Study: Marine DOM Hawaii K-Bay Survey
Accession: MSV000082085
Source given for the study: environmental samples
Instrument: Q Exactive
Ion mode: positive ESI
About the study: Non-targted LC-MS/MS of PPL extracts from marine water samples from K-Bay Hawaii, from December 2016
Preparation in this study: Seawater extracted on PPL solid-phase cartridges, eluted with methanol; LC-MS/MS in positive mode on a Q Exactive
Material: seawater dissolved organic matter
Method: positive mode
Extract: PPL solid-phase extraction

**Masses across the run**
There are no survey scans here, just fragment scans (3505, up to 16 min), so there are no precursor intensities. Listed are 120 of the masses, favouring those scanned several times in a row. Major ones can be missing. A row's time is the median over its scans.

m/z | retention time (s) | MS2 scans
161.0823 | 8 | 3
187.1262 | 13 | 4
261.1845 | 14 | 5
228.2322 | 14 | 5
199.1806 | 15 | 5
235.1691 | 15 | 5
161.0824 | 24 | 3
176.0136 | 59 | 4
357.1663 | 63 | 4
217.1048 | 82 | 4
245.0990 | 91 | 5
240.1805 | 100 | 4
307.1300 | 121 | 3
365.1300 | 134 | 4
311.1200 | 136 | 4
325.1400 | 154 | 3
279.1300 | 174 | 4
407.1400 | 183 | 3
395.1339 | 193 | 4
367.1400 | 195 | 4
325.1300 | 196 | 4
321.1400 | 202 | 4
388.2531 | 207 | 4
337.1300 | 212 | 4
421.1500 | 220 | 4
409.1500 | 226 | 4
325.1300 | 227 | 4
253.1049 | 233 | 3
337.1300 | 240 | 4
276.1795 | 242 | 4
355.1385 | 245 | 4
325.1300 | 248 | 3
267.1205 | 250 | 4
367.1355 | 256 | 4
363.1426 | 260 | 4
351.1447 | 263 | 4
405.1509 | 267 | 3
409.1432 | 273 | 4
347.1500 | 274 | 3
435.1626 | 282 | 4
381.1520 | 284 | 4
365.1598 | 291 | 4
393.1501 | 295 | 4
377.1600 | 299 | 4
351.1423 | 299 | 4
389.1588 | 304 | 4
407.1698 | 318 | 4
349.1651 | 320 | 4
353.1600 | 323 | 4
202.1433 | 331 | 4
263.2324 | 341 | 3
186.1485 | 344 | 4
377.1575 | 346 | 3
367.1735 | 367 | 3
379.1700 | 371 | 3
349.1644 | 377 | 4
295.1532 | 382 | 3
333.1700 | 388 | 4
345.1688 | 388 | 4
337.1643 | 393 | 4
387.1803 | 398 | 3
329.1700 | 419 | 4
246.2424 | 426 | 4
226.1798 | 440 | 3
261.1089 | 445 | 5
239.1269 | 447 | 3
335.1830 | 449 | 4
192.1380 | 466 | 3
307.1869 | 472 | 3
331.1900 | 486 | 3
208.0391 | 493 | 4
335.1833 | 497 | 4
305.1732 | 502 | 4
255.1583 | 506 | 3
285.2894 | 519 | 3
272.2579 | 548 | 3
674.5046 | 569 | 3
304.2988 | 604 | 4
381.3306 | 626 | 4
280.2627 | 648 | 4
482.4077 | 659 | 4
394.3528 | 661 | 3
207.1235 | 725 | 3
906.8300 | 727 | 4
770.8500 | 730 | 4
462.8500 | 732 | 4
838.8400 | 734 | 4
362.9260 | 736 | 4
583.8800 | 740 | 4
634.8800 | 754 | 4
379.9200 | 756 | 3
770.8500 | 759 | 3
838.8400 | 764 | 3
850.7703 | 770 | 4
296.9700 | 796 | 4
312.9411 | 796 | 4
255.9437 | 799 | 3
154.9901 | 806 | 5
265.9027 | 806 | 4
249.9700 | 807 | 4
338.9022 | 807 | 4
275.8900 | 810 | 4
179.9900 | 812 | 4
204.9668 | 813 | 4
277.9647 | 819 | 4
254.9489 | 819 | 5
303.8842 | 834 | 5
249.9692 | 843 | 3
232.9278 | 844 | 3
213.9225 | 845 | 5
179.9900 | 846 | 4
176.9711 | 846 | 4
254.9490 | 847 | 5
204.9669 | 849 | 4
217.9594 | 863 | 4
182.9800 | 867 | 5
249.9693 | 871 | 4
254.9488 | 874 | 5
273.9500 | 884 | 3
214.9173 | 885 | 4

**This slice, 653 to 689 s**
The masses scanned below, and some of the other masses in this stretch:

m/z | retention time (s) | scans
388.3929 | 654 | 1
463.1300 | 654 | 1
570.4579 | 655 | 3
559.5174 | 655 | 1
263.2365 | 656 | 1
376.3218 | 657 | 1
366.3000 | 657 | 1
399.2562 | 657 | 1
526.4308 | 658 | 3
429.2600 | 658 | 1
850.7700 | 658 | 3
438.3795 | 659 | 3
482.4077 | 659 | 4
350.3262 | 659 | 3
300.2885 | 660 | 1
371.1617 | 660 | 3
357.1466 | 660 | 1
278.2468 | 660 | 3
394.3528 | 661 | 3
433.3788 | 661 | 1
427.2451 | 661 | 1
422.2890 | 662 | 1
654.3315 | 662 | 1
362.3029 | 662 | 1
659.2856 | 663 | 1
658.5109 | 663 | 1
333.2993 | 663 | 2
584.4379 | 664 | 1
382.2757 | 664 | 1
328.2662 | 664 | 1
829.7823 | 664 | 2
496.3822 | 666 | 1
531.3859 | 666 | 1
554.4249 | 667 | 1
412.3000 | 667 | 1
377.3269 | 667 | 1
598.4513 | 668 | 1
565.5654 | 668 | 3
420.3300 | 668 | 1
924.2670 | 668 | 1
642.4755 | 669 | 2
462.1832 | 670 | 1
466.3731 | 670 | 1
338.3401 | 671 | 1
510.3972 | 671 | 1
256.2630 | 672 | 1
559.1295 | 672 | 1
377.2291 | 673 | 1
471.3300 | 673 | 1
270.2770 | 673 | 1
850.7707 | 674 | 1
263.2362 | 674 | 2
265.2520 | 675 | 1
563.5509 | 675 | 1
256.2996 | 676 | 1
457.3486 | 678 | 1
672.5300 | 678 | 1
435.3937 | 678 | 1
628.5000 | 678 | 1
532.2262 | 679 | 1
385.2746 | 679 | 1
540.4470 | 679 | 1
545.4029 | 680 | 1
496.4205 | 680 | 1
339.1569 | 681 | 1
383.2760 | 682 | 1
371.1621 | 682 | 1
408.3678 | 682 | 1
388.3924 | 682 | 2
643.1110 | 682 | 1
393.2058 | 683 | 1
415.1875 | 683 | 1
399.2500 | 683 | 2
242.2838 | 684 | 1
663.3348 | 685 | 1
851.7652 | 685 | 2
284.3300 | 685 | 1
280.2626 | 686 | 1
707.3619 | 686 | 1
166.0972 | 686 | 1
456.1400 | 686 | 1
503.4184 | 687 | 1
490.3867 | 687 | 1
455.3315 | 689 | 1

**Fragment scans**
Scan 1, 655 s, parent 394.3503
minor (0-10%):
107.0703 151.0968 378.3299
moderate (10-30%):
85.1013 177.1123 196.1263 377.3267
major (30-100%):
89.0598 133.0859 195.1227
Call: Likely formula C21H44O5 ([M+NH4]+, ion C21H48NO5+). Likely class: Organooxygen compounds. This scan alone may not settle the call.
Ranked candidates for C21H44O5 [M+NH4]+: 2-[2-[2-(2-tridecoxyethoxy)ethoxy]ethoxy]ethanol, CCCCCCCCCCCCCOCCOCCOCCOCCO 0.10; 2-[2-[2-(2-tridecan-7-yloxyethoxy)ethoxy]ethoxy]ethanol, CCCCCCC(CCCCCC)OCCOCCOCCOCCO 0.05; CCCCCCCCCCCC(C)OCCOCCOCCOCCO (in silico) 0.04; other 0.81
Annotated peaks: 85.1013 = C6H13+; 107.0703 = C4H11O3+; 151.0968 = C6H15O4+; 195.1227 = C8H19O5+; 377.3267 = C21H45O5+ loss of NH3

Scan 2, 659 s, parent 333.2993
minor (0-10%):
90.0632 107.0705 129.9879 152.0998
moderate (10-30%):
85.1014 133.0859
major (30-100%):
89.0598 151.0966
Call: Tentatively 2-[2-(2-tridecoxyethoxy)ethoxy]ethanol, CCCCCCCCCCCCCOCCOCCOCCO or a related isomer (C19H40O4, [M+H]+). Likely class: Organooxygen compounds.
Annotated peaks: 85.1014 = C6H13+; 107.0705 = C4H11O3+; 151.0966 = C6H15O4+

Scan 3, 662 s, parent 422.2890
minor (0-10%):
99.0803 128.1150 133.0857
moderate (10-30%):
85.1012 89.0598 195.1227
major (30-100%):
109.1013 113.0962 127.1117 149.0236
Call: Ion formula probably C24H40NO5+.
Annotated peaks: 85.1012 = C6H13+; 99.0803 = C6H11O+; 109.1013 = C8H13+; 113.0962 = C7H13O+; 127.1117 = C8H15O+; 149.0236 = C8H5O3+; 195.1227 = C8H19O5+

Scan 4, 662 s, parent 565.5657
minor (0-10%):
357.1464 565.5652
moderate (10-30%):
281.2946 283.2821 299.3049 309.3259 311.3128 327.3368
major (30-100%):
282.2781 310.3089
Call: Likely N-[2-(hexadecanoylamino)ethyl]octadecanamide, CCCCCCCCCCCCCCCCCC(=O)NCCNC(=O)CCCCCCCCCCCCCCC or a close isomer (C36H72N2O2, [M+H]+). Likely class: Fatty Acyls.
Annotated peaks: 281.2946 = C18H37N2+; 282.2781 = C18H36NO+; 299.3049 = C18H39N2O+; 309.3259 = C20H41N2+; 310.3089 = C20H40NO+; 327.3368 = C20H43N2O+; 565.5652 = C36H73N2O2+ (precursor)

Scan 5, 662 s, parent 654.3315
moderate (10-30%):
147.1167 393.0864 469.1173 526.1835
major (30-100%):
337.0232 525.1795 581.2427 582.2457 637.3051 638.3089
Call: Tentatively CC(C)(C)c1ccc(OP2(=O)OCC3(CO2)COP(=O)(Oc2ccc(C(C)(C)C)cc2C(C)(C)C)OC3)c(C(C)(C)C)c1 (C33H50O8P2, [M+NH4]+). This scan alone may not settle the call.
Ranked candidates for C33H50O8P2 [M+NH4]+: CC(C)(C)c1ccc(OP2(=O)OCC3(CO2)COP(=O)(Oc2ccc(C(C)(C)C)cc2C(C)(C)C)OC3)c(C(C)(C)C)c1 0.60; other 0.40
Annotated peaks: 147.1167 = C11H15+; 337.0232 = C11H15O8P2+; 393.0864 = C15H23O8P2+; 469.1173 = C21H27O8P2+; 525.1795 = C25H35O8P2+; 581.2427 = C29H43O8P2+ loss of C4H11N; 637.3051 = C33H51O8P2+ loss of NH3; 638.3089 = C33H52O8P2+•

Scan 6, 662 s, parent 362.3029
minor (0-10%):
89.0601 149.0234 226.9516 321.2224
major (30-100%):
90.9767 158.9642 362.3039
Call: The ion is C21H41NNaO2+. This ion alone may not settle the call.

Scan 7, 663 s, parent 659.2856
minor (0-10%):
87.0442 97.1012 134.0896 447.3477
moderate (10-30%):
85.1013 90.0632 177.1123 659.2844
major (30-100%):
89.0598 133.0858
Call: Elutes with scan 5, and the two masses fit one molecule, C33H50O8P2, as [M+NH4]+ there and [M+Na]+ here. Tentatively CC(C)(C)c1ccc(OP2(=O)OCC3(CO2)COP(=O)(Oc2ccc(C(C)(C)C)cc2C(C)(C)C)OC3)c(C(C)(C)C)c1 (C33H50O8P2, [M+Na]+). This ion alone may not settle the call.
Annotated peaks: 85.1013 = C6H13+; 87.0442 = C4H7O2+; 97.1012 = C7H13+; 659.2844 = C33H50NaO8P2+ (precursor)

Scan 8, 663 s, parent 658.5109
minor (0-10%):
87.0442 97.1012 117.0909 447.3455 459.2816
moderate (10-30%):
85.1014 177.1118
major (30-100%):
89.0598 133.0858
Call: Tentatively C13-Alcohol-10-ethoxylate, CCCCCCCCCCCCCOCCOCCOCCOCCOCCOCCOCCOCCOCCOCCO or a related isomer (C33H68O11, [M+NH4]+). Likely class: Organooxygen compounds.
Ranked candidates for C33H68O11 [M+NH4]+: C13-Alcohol-10-ethoxylate, CCCCCCCCCCCCCOCCOCCOCCOCCOCCOCCOCCOCCOCCOCCO 0.41; CC(C)CCCCCCCCCCOCCOCCOCCOCCOCCOCCOCCOCCOCCOCCO 0.05; other 0.54
Annotated peaks: 85.1014 = C6H13+; 87.0442 = C4H7O2+; 89.0598 = C4H9O2+; 97.1012 = C7H13+; 117.0909 = C6H13O2+; 133.0858 = C6H13O3+; 177.1118 = C8H17O4+

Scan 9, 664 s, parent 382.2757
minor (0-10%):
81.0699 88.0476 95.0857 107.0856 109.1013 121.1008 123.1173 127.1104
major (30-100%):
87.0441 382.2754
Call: Fragments with one fitting formula: 121.1008 C9H13+, 109.1013 C8H13+, 95.0857 C7H11+, 87.0441 C4H7O2+, 81.0699 C6H9+. Tentative formulas, best first: C25H36NO2+ 0.22.

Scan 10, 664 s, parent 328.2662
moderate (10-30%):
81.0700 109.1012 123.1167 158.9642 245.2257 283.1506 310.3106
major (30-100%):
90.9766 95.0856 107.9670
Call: Fragments with one fitting formula: 123.1167 C9H15+, 109.1012 C8H13+, 95.0856 C7H11+, 81.0700 C6H9+.

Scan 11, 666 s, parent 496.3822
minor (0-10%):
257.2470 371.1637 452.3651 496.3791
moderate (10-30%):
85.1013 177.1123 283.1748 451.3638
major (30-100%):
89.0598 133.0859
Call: Likely formula C25H50O8 ([M+NH4]+, ion C25H54NO8+). Likely class: Carboxylic acids and derivatives.
Ranked candidates for C25H50O8 [M+NH4]+: CCCCCCCCCCCCOCCOCCOCCOCCOCCOCCOC=O (in silico) 0.16; other 0.84
Annotated peaks: 85.1013 = C6H13+; 89.0598 = C4H9O2+; 133.0859 = C6H13O3+; 177.1123 = C8H17O4+; 257.2470 = C16H33O2+; 283.1748 = C12H27O7+; 451.3638 = C24H51O7+ loss of CH3NO; 496.3791 = C25H54NO8+ (precursor)

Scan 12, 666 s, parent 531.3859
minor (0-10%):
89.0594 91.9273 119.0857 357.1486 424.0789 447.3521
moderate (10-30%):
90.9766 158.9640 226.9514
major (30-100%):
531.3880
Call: The ion is C27H56NaO8+. This ion alone may not settle the call.

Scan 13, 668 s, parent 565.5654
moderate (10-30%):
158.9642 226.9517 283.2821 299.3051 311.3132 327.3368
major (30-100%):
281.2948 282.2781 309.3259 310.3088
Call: Likely N-[2-(hexadecanoylamino)ethyl]octadecanamide, CCCCCCCCCCCCCCCCCC(=O)NCCNC(=O)CCCCCCCCCCCCCCC or a close isomer (C36H72N2O2, [M+H]+). Likely class: Fatty Acyls.
Annotated peaks: 281.2948 = C18H37N2+; 282.2781 = C18H36NO+; 299.3051 = C18H39N2O+; 309.3259 = C20H41N2+; 310.3088 = C20H40NO+; 327.3368 = C20H43N2O+

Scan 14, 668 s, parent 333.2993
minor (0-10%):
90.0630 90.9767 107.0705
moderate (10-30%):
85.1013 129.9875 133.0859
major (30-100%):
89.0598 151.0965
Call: Tentatively 2-[2-(2-tridecoxyethoxy)ethoxy]ethanol, CCCCCCCCCCCCCOCCOCCOCCO or a related isomer (C19H40O4, [M+H]+). Likely class: Organooxygen compounds.
Annotated peaks: 85.1013 = C6H13+; 107.0705 = C4H11O3+; 151.0965 = C6H15O4+

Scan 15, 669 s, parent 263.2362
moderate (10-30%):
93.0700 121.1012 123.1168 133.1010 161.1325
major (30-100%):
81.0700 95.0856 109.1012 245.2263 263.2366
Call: The ion is C18H31O+. Likely class: Fatty Acyls.
Annotated peaks: 81.0700 = C6H9+; 93.0700 = C7H9+; 95.0856 = C7H11+; 109.1012 = C8H13+; 121.1012 = C9H13+; 123.1168 = C9H15+; 133.1010 = C10H13+; 161.1325 = C12H17+; 245.2263 = C18H29+ loss of H2O; 263.2366 = C18H31O+ (precursor)

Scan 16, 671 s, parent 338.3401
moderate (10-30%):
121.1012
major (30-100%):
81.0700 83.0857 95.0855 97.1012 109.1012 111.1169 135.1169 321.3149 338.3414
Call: Likely formula C22H43NO ([M+H]+, ion C22H44NO+). Likely class: Fatty Acyls.
Annotated peaks: 81.0700 = C6H9+; 83.0857 = C6H11+; 95.0855 = C7H11+; 97.1012 = C7H13+; 109.1012 = C8H13+; 111.1169 = C8H15+; 121.1012 = C9H13+; 135.1169 = C10H15+; 321.3149 = C22H41O+ loss of NH3; 338.3414 = C22H44NO+ (precursor)

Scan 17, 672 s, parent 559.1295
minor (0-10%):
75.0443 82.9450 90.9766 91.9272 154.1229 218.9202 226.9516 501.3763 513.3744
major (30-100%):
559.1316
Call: Fragments with one fitting formula: 75.0443 C3H7O2+.

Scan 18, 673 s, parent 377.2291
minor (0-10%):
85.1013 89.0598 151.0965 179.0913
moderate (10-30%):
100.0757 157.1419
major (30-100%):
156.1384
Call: Ion formula probably C22H33O5+. This spectrum alone may not be enough to confirm it. Much of the strong signal is not assigned to this ion.

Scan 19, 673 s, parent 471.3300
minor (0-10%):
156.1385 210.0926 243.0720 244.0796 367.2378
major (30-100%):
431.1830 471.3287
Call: The ion is C24H48NaO7+. This ion alone may not settle the call.

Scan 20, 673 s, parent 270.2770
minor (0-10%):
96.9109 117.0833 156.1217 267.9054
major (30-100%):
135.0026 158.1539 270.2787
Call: The ion is C17H36NO+. This scan alone may not settle the call.

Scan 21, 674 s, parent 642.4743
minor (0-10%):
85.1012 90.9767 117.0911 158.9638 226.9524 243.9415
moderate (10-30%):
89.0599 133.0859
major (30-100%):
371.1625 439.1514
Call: Ion formula probably C39H64NO6+. Much of the strong signal is not assigned to this ion.

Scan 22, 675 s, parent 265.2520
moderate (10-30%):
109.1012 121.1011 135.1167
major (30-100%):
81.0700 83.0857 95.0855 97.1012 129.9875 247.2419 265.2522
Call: The ion is C18H33O+.
Annotated peaks: 81.0700 = C6H9+; 83.0857 = C6H11+; 95.0855 = C7H11+; 97.1012 = C7H13+; 109.1012 = C8H13+; 121.1011 = C9H13+; 135.1167 = C10H15+; 247.2419 = C18H31+ loss of H2O; 265.2522 = C18H33O+ (precursor)

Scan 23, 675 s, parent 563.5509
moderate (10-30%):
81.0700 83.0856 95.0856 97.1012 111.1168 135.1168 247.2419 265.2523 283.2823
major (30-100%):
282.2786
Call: The ion is C36H71N2O2+. This scan alone may not settle the call.
Annotated peaks: 81.0700 = C6H9+; 83.0856 = C6H11+; 95.0856 = C7H11+; 97.1012 = C7H13+; 111.1168 = C8H15+; 135.1168 = C10H15+; 247.2419 = C18H31+; 265.2523 = C18H33O+; 282.2786 = C18H36NO+

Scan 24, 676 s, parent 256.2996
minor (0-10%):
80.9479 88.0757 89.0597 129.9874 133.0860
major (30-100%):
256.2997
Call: Ion formula probably C17H38N+.

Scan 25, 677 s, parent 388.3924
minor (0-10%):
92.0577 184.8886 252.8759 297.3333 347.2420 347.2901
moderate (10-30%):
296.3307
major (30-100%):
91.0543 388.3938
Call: Ion formula probably C27H50N+. This ion alone may not settle the call.
Annotated peaks: 91.0543 = C7H7+; 296.3307 = C20H42N+ loss of C7H8; 388.3938 = C27H50N+ (precursor)

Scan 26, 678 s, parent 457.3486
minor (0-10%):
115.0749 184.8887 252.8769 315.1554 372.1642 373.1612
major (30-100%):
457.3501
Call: The ion is C24H50NaO6+. This ion alone may not settle the call.

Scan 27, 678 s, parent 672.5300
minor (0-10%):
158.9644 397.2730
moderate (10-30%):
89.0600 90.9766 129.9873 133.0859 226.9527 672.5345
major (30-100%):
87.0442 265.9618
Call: Likely formula C34H70O11 ([M+NH4]+, ion C34H74NO11+). Likely class: Organooxygen compounds. This scan alone may not settle the call.
Annotated peaks: 87.0442 = C4H7O2+; 89.0600 = C4H9O2+; 133.0859 = C6H13O3+

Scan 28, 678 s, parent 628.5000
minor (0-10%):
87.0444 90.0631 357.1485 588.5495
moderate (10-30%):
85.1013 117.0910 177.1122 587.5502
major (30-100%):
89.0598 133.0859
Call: Likely formula C32H66O10 ([M+NH4]+, ion C32H70NO10+). Likely class: Organooxygen compounds. This scan alone may not settle the call.
Ranked candidates for C32H66O10 [M+NH4]+: CCCCCCCCCCCCCCOCCOCCOCCOCCOCCOCCOCCOCCOCCO 0.45; other 0.55
Annotated peaks: 85.1013 = C6H13+; 87.0444 = C4H7O2+; 89.0598 = C4H9O2+; 117.0910 = C6H13O2+; 133.0859 = C6H13O3+; 177.1122 = C8H17O4+

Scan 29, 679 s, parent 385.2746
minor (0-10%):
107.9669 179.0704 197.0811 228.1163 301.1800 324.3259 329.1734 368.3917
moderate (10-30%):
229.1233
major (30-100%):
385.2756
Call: No annotation.

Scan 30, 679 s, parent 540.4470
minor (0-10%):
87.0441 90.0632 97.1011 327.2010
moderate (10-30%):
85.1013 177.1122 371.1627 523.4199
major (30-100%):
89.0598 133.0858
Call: Tentatively CCCCCCCCCCCCCCOCCOCCOCCOCCOCCOCCOCCO or a related isomer (C28H58O8, [M+NH4]+). Likely class: Organooxygen compounds.
Annotated peaks: 85.1013 = C6H13+; 87.0441 = C4H7O2+; 97.1011 = C7H13+; 327.2010 = C14H31O8+; 523.4199 = C28H59O8+ loss of NH3

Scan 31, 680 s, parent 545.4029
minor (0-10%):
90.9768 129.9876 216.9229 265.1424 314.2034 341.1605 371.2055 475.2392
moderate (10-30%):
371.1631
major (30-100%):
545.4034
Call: Appears at about the same time as scan 30, and together they fit one molecule, C28H58O8, as [M+NH4]+ there and [M+Na]+ here. So this ion is probably C28H58NaO8+.

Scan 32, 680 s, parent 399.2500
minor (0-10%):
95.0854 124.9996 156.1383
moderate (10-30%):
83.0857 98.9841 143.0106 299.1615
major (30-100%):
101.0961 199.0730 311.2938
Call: [M+H]+ of C18H39O7P, probably Tri(butoxyethyl)phosphate, CCCCOCCOP(=O)(OCCOCCCC)OCCOCCCC. Likely class: Organic phosphoric acids and derivatives.
Ranked candidates for C18H39O7P [M+H]+: Tri(butoxyethyl)phosphate, CCCCOCCOP(=O)(OCCOCCCC)OCCOCCCC 0.86; other 0.14
Annotated peaks: 83.0857 = C6H11+; 95.0854 = C7H11+; 98.9841 = H4O4P+; 101.0961 = C6H13O+; 124.9996 = C2H6O4P+; 143.0106 = C2H8O5P+; 199.0730 = C6H16O5P+; 299.1615 = C12H28O6P+

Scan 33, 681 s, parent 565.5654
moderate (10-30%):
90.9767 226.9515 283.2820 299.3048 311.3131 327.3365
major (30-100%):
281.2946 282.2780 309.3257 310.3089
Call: Likely N-[2-(hexadecanoylamino)ethyl]octadecanamide, CCCCCCCCCCCCCCCCCC(=O)NCCNC(=O)CCCCCCCCCCCCCCC or a close isomer (C36H72N2O2, [M+H]+).
Annotated peaks: 281.2946 = C18H37N2+; 282.2780 = C18H36NO+; 299.3048 = C18H39N2O+; 309.3257 = C20H41N2+; 310.3089 = C20H40NO+; 327.3365 = C20H43N2O+

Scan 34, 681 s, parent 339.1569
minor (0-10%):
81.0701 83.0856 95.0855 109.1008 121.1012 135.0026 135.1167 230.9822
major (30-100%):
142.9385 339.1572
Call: Fragments with one fitting formula: 121.1012 C9H13+, 95.0855 C7H11+, 81.0701 C6H9+.

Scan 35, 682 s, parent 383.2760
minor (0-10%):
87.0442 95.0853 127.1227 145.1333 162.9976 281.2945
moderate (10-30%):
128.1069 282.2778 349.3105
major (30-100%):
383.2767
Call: Fragments with one fitting formula: 127.1227 C7H15N2+, 95.0853 C7H11+, 87.0442 C4H7O2+.

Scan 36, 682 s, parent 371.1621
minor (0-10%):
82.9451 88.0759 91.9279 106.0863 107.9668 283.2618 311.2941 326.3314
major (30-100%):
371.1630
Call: Reads as siloxane background ion. This scan alone may not settle the call.

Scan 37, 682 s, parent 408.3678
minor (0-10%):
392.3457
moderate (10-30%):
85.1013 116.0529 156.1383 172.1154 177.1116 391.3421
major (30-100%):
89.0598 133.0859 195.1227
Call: Tentatively 2-[2-[2-(2-tetradecoxyethoxy)ethoxy]ethoxy]ethanol, CCCCCCCCCCCCCCOCCOCCOCCOCCO or a related isomer (C22H46O5, [M+NH4]+). Likely class: Organooxygen compounds.
Annotated peaks: 85.1013 = C6H13+; 156.1383 = C9H18NO+; 195.1227 = C8H19O5+; 391.3421 = C22H47O5+ loss of NH3

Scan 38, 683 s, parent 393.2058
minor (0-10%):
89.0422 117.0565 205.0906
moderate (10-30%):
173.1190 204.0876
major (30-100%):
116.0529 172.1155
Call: Likely formula C18H36N2OS3 ([M+H]+, ion C18H37N2OS3+).
Ranked candidates for C18H36N2OS3 [M+H]+: CCCCN(CCCC)C(=O)SSC(=S)N(CCCC)CCCC (in silico) 0.10; CCCCN(CCCC)C(=S)S(=O)C(=S)N(CCCC)CCCC (in silico) 0.05; other 0.85
Annotated peaks: 89.0422 = C4H9S+; 116.0529 = C5H10NS+; 172.1155 = C9H18NS+; 204.0876 = C9H18NS2+

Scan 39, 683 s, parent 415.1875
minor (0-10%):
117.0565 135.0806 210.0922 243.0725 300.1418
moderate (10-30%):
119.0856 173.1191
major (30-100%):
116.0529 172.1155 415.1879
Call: Appears at about the same time as scan 38, and together they fit one molecule, C18H36N2OS3, as [M+H]+ there and [M+Na]+ here. That would make the ion C18H36N2NaOS3+.
Annotated peaks: 116.0529 = C5H10NS+; 119.0856 = C9H11+; 172.1155 = C9H18NS+; 415.1879 = C18H36N2NaOS3+ (precursor)

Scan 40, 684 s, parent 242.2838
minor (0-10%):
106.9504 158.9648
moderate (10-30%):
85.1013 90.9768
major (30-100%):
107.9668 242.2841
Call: The ion is C16H36N+.

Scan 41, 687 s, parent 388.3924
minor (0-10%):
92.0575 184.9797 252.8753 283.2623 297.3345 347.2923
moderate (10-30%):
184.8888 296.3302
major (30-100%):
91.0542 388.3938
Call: Ion formula probably C27H50N+. This ion alone may not settle the call.
Annotated peaks: 91.0542 = C7H7+; 296.3302 = C20H42N+ loss of C7H8; 388.3938 = C27H50N+ (precursor)

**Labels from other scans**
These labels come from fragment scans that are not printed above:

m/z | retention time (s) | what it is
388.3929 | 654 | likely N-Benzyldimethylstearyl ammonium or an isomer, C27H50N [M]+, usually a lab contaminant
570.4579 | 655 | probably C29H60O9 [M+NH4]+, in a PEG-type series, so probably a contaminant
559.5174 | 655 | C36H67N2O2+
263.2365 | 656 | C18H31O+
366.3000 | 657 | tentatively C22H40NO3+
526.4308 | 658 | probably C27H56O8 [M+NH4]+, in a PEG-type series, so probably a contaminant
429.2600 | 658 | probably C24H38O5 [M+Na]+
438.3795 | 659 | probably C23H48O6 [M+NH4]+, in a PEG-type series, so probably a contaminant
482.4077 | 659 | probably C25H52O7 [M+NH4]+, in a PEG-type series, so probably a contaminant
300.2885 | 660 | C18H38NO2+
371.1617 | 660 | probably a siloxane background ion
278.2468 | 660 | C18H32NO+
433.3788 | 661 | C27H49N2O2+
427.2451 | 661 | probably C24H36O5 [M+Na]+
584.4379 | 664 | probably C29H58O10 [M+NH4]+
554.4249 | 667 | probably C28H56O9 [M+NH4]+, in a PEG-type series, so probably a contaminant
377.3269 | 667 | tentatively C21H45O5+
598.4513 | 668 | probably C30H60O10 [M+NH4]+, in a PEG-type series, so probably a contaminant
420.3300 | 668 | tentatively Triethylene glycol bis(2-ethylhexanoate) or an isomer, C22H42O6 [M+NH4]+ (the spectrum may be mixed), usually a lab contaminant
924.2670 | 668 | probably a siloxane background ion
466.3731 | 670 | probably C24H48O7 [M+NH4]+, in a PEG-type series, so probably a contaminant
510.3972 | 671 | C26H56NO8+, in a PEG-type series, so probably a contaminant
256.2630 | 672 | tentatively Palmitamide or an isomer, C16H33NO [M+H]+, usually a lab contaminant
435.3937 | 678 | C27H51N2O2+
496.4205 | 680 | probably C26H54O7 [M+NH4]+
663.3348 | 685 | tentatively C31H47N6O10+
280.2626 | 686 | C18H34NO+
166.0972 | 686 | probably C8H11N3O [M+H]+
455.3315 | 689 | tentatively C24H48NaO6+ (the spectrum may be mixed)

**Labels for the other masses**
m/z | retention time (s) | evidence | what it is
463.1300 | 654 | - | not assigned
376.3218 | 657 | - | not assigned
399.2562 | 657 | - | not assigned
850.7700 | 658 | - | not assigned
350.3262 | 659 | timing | probably [M+NH4]+ of the molecule that gives 333.2993 (tentatively 2-[2-(2-tridecoxyethoxy)ethoxy]ethanol or an isomer), usually a lab contaminant
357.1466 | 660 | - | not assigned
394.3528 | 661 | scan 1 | probably C21H44O5 [M+NH4]+, in a PEG-type series, so probably a contaminant
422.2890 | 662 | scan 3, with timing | probably [M+NH4]+ of the molecule that gives 427.2451 (C24H36O5)
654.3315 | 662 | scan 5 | tentatively CC(C)(C)c1ccc(OP2(=O)OCC3(CO2)COP(=O)(Oc2ccc(C(C)(C)C)cc2C(C)(C)C)OC3)c(C(C)(C)C)c1, C33H50O8P2 [M+NH4]+, usually a lab contaminant
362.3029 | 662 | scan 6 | probably C21H41NNaO2+
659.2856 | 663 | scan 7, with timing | probably [M+Na]+ of the molecule that gives 654.3315 (C33H50O8P2), usually a lab contaminant
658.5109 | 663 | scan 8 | tentatively C13-Alcohol-10-ethoxylate or an isomer, C33H68O11 [M+NH4]+, usually a lab contaminant
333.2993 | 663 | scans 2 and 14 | tentatively 2-[2-(2-tridecoxyethoxy)ethoxy]ethanol or an isomer, C19H40O4 [M+H]+, usually a lab contaminant
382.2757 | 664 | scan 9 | not assigned
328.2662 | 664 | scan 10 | not assigned
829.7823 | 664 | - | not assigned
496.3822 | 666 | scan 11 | probably C25H50O8 [M+NH4]+
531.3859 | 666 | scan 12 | probably C27H56NaO8+
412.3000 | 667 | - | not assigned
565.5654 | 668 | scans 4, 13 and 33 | likely N-[2-(hexadecanoylamino)ethyl]octadecanamide or an isomer, C36H72N2O2 [M+H]+, usually a lab contaminant
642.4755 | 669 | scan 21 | tentatively C39H64NO6+ (the spectrum may be mixed), in a PEG-type series, so probably a contaminant
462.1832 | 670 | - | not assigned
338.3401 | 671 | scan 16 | probably C22H43NO [M+H]+
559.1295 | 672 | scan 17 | not assigned
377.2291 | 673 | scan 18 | tentatively C22H33O5+ (the spectrum may be mixed)
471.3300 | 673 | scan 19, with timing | probably [M+Na]+ of the molecule that gives 466.3731 (C24H48O7), in a PEG-type series, so probably a contaminant
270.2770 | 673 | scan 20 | probably C17H36NO+
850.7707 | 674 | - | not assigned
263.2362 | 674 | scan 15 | C18H31O+
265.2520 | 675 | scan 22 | C18H33O+
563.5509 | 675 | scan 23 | probably C36H71N2O2+
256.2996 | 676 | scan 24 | tentatively C17H38N+
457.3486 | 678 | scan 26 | probably C24H50NaO6+
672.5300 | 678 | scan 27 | probably C34H70O11 [M+NH4]+
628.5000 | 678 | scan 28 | probably C32H66O10 [M+NH4]+
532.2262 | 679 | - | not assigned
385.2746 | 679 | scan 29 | not assigned
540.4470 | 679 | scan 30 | tentatively CCCCCCCCCCCCCCOCCOCCOCCOCCOCCOCCOCCO or an isomer, C28H58O8 [M+NH4]+, usually a lab contaminant
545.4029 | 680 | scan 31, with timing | probably [M+Na]+ of the molecule that gives 540.4470 (tentatively CCCCCCCCCCCCCCOCCOCCOCCOCCOCCOCCOCCO or an isomer), usually a lab contaminant
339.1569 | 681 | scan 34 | not assigned
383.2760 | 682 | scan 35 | not assigned
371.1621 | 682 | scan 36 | probably a siloxane background ion
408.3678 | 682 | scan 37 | tentatively 2-[2-[2-(2-tetradecoxyethoxy)ethoxy]ethoxy]ethanol or an isomer, C22H46O5 [M+NH4]+, usually a lab contaminant
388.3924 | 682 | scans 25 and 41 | tentatively C27H50N+
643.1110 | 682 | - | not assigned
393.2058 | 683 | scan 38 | probably C18H36N2OS3 [M+H]+
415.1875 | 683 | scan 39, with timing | probably [M+Na]+ of the molecule that gives 393.2058 (C18H36N2OS3)
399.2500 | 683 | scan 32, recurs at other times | likely Tri(butoxyethyl)phosphate, C18H39O7P [M+H]+, usually a lab contaminant (perhaps background, or a peak's tail)
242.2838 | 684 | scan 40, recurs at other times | probably C16H36N+ (perhaps background, or a peak's tail)
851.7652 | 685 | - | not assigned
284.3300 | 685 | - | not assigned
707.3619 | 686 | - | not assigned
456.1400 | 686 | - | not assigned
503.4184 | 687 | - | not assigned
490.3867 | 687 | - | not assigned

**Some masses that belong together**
- At 661 s, 2 masses probably come from one molecule, C24H36O5: 427.2451 [M+Na]+ and 422.2890 [M+NH4]+.
- At 662 s, 2 masses probably come from one molecule, tentatively CC(C)(C)c1ccc(OP2(=O)OCC3(CO2)COP(=O)(Oc2ccc(C(C)(C)C)cc2C(C)(C)C)OC3)c(C(C)(C)C)c1 (C33H50O8P2), usually a lab contaminant: 654.3315 [M+NH4]+ and 659.2856 [M+Na]+.
- At 663 s, 2 masses probably come from one molecule, tentatively 2-[2-(2-tridecoxyethoxy)ethoxy]ethanol or an isomer (C19H40O4), usually a lab contaminant: 333.2993 [M+H]+ and 350.3262 [M+NH4]+.
- At 670 s, 2 masses probably come from one molecule, C24H48O7, in a PEG-type series, so probably a contaminant: 466.3731 [M+NH4]+ and 471.3300 [M+Na]+.
- At 679 s, 2 masses probably come from one molecule, tentatively CCCCCCCCCCCCCCOCCOCCOCCOCCOCCOCCOCCO or an isomer (C28H58O8), usually a lab contaminant: 540.4470 [M+NH4]+ and 545.4029 [M+Na]+.
- At 683 s, 2 masses probably come from one molecule, C18H36N2OS3: 393.2058 [M+H]+ and 415.1875 [M+Na]+.